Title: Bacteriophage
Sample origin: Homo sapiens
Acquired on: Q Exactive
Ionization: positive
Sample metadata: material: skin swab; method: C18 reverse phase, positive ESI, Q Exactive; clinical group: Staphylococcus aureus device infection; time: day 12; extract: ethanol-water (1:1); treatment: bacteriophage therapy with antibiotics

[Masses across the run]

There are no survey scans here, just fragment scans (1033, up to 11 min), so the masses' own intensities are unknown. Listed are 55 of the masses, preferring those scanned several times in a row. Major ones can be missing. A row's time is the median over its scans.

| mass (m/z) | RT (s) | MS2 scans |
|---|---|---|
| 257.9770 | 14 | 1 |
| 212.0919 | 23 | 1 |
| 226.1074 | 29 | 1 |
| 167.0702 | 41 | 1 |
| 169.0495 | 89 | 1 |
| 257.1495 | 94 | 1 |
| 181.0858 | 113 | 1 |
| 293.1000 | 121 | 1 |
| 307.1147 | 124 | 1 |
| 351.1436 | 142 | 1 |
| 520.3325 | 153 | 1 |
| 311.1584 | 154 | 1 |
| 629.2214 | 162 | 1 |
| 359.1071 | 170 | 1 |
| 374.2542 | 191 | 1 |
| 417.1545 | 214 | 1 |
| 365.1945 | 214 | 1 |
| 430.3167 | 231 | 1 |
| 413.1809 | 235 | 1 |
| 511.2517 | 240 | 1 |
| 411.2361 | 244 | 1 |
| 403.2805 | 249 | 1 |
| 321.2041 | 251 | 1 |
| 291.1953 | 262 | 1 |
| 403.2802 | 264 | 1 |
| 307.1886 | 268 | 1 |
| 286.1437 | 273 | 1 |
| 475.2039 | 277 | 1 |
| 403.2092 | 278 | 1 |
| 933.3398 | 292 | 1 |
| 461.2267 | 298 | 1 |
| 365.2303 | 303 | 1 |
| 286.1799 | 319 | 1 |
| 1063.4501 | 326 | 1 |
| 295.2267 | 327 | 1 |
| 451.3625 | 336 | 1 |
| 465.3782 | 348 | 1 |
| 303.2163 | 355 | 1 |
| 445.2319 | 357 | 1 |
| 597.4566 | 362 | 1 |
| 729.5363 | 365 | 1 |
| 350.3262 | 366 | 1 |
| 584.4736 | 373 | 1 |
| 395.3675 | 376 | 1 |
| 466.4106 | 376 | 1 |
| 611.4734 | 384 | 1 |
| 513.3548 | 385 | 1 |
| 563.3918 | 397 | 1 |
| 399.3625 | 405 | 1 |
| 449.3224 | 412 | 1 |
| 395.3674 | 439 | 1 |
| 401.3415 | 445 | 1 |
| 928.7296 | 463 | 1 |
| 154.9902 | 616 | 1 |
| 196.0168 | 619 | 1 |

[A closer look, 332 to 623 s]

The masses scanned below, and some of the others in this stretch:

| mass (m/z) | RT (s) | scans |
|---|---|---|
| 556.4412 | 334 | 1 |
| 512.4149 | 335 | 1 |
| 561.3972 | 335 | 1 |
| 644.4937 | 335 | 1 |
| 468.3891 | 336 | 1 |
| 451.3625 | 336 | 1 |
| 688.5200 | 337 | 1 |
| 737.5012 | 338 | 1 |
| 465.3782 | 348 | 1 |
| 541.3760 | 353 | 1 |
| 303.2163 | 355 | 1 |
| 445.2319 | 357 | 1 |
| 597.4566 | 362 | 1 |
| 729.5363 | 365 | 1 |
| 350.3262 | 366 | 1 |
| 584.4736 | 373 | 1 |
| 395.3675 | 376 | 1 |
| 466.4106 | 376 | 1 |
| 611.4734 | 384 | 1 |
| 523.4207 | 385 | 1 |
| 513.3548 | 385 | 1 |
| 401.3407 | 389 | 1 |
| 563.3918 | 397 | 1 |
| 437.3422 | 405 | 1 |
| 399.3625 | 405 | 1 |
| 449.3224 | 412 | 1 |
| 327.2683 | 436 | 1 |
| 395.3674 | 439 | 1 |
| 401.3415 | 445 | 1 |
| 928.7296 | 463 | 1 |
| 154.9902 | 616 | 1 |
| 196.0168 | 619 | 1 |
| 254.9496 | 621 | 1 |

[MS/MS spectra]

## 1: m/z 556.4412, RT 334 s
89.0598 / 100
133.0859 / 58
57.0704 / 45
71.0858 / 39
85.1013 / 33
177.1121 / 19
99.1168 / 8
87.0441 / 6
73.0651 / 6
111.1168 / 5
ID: [M+NH4]+ of C28H58O9; probably Octaethylene glycol monododecyl ether, CCCCCCCCCCCCOCCOCCOCCOCCOCCOCCOCCOCCO or a near isomer. (p = 0.74). Class: Organooxygen compounds.
Peak assignments:
m/z 57.0704 C4H9+
m/z 71.0858 C5H11+
m/z 73.0651 C4H9O+
m/z 85.1013 C6H13+
m/z 87.0441 C4H7O2+
m/z 89.0598 C4H9O2+
m/z 99.1168 C7H15+
m/z 111.1168 C8H15+
m/z 133.0859 C6H13O3+
m/z 177.1121 C8H17O4+

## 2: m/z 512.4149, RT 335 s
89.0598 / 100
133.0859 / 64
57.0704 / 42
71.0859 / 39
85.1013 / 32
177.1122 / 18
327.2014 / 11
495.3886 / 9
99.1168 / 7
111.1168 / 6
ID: [M+NH4]+ of C26H54O8; a weak lead is Dodecylheptaglycol, CCCCCCCCCCCCOCCOCCOCCOCCOCCOCCOCCO or something close to it. (p = 0.54). Class: Organooxygen compounds.
Peak assignments:
m/z 57.0704 C4H9+
m/z 71.0859 C5H11+
m/z 85.1013 C6H13+
m/z 89.0598 C4H9O2+
m/z 99.1168 C7H15+
m/z 111.1168 C8H15+
m/z 133.0859 C6H13O3+
m/z 177.1122 C8H17O4+
m/z 327.2014 C14H31O8+
m/z 495.3886 C26H55O8+ (NH3 lost)

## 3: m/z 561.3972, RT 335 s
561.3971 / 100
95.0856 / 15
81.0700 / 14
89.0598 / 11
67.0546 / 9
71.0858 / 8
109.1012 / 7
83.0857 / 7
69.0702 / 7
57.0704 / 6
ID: Appears at about the same time as scan 1, and the two masses fit one molecule, C28H58O9, as [M+NH4]+ there and [M+Na]+ here. [M+Na]+ of C28H58O9; a weak lead is Octaethylene glycol monododecyl ether, CCCCCCCCCCCCOCCOCCOCCOCCOCCOCCOCCOCCO or something close to it. (p = 0.60). Class: Organooxygen compounds. Another ion of the same compound would help confirm this.
Peak assignments:
m/z 57.0704 C4H9+
m/z 67.0546 C5H7+
m/z 69.0702 C5H9+
m/z 71.0858 C5H11+
m/z 81.0700 C6H9+
m/z 83.0857 C6H11+
m/z 89.0598 C4H9O2+
m/z 95.0856 C7H11+
m/z 109.1012 C8H13+
m/z 561.3971 precursor

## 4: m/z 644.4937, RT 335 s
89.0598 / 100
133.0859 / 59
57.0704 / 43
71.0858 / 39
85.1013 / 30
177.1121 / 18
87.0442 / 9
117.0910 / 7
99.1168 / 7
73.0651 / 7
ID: [M+NH4]+ of C32H66O11; a weak lead is CCCCCCCCCCCCOCCOCCOCCOCCOCCOCCOCCOCCOCCOCCO or something close to it. (p = 0.54). Class: Organooxygen compounds.
Peak assignments:
m/z 57.0704 C4H9+
m/z 71.0858 C5H11+
m/z 73.0651 C4H9O+
m/z 85.1013 C6H13+
m/z 87.0442 C4H7O2+
m/z 89.0598 C4H9O2+
m/z 99.1168 C7H15+
m/z 117.0910 C6H13O2+
m/z 133.0859 C6H13O3+
m/z 177.1121 C8H17O4+

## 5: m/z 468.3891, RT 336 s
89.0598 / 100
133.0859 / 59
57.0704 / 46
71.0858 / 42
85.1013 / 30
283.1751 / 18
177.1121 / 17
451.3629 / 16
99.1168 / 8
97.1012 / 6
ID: [M+NH4]+ of C24H50O7; a weak lead is Hexaethylene glycol monododecyl ether, CCCCCCCCCCCCOCCOCCOCCOCCOCCOCCO or something close to it. (p = 0.57). Class: Organooxygen compounds.
Peak assignments:
m/z 57.0704 C4H9+
m/z 71.0858 C5H11+
m/z 85.1013 C6H13+
m/z 97.1012 C7H13+
m/z 99.1168 C7H15+
m/z 283.1751 C12H27O7+
m/z 451.3629 C24H51O7+ (NH3 lost)

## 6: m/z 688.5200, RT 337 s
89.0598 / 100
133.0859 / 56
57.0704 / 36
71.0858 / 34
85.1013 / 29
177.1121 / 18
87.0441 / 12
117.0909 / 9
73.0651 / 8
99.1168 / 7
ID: [M+NH4]+ of C34H70O12; a weak lead is CCCCCCCCCCCCOCCOCCOCCOCCOCCOCCOCCOCCOCCOCCOCCO or something close to it. (p = 0.57). Class: Organooxygen compounds.
Peak assignments:
m/z 57.0704 C4H9+
m/z 71.0858 C5H11+
m/z 73.0651 C4H9O+
m/z 85.1013 C6H13+
m/z 87.0441 C4H7O2+
m/z 89.0598 C4H9O2+
m/z 99.1168 C7H15+
m/z 117.0909 C6H13O2+
m/z 133.0859 C6H13O3+
m/z 177.1121 C8H17O4+

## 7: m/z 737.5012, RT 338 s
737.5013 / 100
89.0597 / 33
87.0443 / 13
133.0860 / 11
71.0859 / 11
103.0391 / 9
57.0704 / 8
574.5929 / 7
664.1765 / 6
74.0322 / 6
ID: C36H74NaO13+; most likely C36H74O13 as [M+Na]+. No structure assigned. (p = 0.89). Class: Organooxygen compounds. Another ion of the same compound would help confirm this.
Peak assignments:
m/z 57.0704 C4H9+
m/z 71.0859 C5H11+
m/z 87.0443 C4H7O2+
m/z 89.0597 C4H9O2+
m/z 103.0391 C4H7O3+
m/z 133.0860 C6H13O3+
m/z 737.5013 precursor

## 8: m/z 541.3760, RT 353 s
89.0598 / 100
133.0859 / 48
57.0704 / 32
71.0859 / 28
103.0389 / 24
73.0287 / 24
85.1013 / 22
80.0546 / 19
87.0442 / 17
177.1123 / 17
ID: Low-mass fragments fit 133.0859 C6H13O3+, 103.0389 C4H7O3+, 89.0598 C4H9O2+, 87.0442 C4H7O2+, 85.1013 C6H13+, 73.0287 C3H5O2+, 71.0859 C5H11+, 57.0704 C4H9+. Commonly read as 133.0859 (polyethylene glycol unit), 89.0598 (polyethylene glycol unit), though other structures fit.

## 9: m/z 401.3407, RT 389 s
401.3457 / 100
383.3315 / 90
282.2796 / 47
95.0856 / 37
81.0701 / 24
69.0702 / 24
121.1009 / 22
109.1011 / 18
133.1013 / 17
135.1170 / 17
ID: Precursor loses H2O to 383.3315. Low-mass fragments fit 135.1170 C10H15+, 133.1013 C10H13+, 121.1009 C9H13+, 109.1011 C8H13+, 95.0856 C7H11+, 81.0701 C6H9+, 69.0702 C5H9+.

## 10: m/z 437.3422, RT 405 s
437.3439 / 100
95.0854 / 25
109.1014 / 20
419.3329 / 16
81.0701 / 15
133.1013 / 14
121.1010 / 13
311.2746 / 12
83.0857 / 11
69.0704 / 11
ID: Ion formula C30H45O2+; adduct and structure open. This scan alone may not settle the call. (p = 0.93).
Peak assignments:
m/z 69.0704 C5H9+
m/z 81.0701 C6H9+
m/z 83.0857 C6H11+
m/z 95.0854 C7H11+
m/z 109.1014 C8H13+
m/z 121.1010 C9H13+
m/z 133.1013 C10H13+
m/z 437.3439 precursor

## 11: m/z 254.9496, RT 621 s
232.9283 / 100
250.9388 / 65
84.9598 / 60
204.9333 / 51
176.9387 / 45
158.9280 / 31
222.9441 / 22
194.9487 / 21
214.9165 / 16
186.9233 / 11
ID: Likely inorganic or metal-containing ion. (p = 0.80)

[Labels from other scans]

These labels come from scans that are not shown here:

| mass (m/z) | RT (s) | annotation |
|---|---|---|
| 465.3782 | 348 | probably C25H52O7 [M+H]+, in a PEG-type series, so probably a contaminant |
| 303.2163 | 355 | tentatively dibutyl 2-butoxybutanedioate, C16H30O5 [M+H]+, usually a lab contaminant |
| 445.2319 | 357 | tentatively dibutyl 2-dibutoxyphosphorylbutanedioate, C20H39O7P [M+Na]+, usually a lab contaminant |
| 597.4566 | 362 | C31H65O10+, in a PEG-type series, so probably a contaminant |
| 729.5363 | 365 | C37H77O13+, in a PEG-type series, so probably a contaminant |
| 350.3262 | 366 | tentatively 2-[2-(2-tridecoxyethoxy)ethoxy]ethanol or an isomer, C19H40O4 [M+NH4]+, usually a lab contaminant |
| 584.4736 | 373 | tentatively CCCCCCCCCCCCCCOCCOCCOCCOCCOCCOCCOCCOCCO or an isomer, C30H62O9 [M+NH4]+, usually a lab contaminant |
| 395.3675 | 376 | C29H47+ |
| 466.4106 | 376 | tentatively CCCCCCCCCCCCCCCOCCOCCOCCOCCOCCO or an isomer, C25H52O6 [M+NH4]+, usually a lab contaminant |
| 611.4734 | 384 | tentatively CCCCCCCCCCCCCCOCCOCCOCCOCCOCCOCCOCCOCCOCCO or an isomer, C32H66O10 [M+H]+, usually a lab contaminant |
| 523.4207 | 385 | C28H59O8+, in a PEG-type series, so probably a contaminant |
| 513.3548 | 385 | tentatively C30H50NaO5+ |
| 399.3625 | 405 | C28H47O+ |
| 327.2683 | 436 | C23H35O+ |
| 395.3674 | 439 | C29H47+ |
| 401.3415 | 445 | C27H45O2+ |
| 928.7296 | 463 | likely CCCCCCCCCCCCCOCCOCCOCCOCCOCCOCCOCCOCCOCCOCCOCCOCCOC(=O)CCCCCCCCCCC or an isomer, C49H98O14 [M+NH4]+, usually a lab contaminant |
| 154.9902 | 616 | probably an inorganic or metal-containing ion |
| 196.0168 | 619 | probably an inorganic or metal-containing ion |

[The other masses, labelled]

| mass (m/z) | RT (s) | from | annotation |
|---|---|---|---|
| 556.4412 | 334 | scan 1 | likely Octaethylene glycol monododecyl ether or an isomer, C28H58O9 [M+NH4]+, usually a lab contaminant |
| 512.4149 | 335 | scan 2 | tentatively Dodecylheptaglycol or an isomer, C26H54O8 [M+NH4]+, usually a lab contaminant |
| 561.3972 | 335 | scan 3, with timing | probably [M+Na]+ of the molecule that gives 556.4412 (likely Octaethylene glycol monododecyl ether or an isomer), usually a lab contaminant |
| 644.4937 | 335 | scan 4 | tentatively CCCCCCCCCCCCOCCOCCOCCOCCOCCOCCOCCOCCOCCOCCO or an isomer, C32H66O11 [M+NH4]+, usually a lab contaminant |
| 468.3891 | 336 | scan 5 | tentatively Hexaethylene glycol monododecyl ether or an isomer, C24H50O7 [M+NH4]+, usually a lab contaminant |
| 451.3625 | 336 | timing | probably [M+H]+ of the molecule that gives 468.3891 (tentatively Hexaethylene glycol monododecyl ether or an isomer), usually a lab contaminant |
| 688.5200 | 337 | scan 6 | tentatively CCCCCCCCCCCCOCCOCCOCCOCCOCCOCCOCCOCCOCCOCCOCCO or an isomer, C34H70O12 [M+NH4]+, usually a lab contaminant |
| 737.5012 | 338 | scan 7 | probably C36H74O13 [M+Na]+ |
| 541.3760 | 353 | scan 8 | unknown |
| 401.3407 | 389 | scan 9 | unknown |
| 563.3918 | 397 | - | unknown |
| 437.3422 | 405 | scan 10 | probably C30H45O2+ |
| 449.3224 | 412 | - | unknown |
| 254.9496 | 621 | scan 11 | probably an inorganic or metal-containing ion |

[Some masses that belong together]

- At 334 s, 2 masses probably come from one molecule, likely Octaethylene glycol monododecyl ether or an isomer (C28H58O9), usually a lab contaminant: 556.4412 [M+NH4]+ and 561.3972 [M+Na]+.
- At 336 s, 2 masses probably come from one molecule, tentatively Hexaethylene glycol monododecyl ether or an isomer (C24H50O7), usually a lab contaminant: 468.3891 [M+NH4]+ and 451.3625 [M+H]+.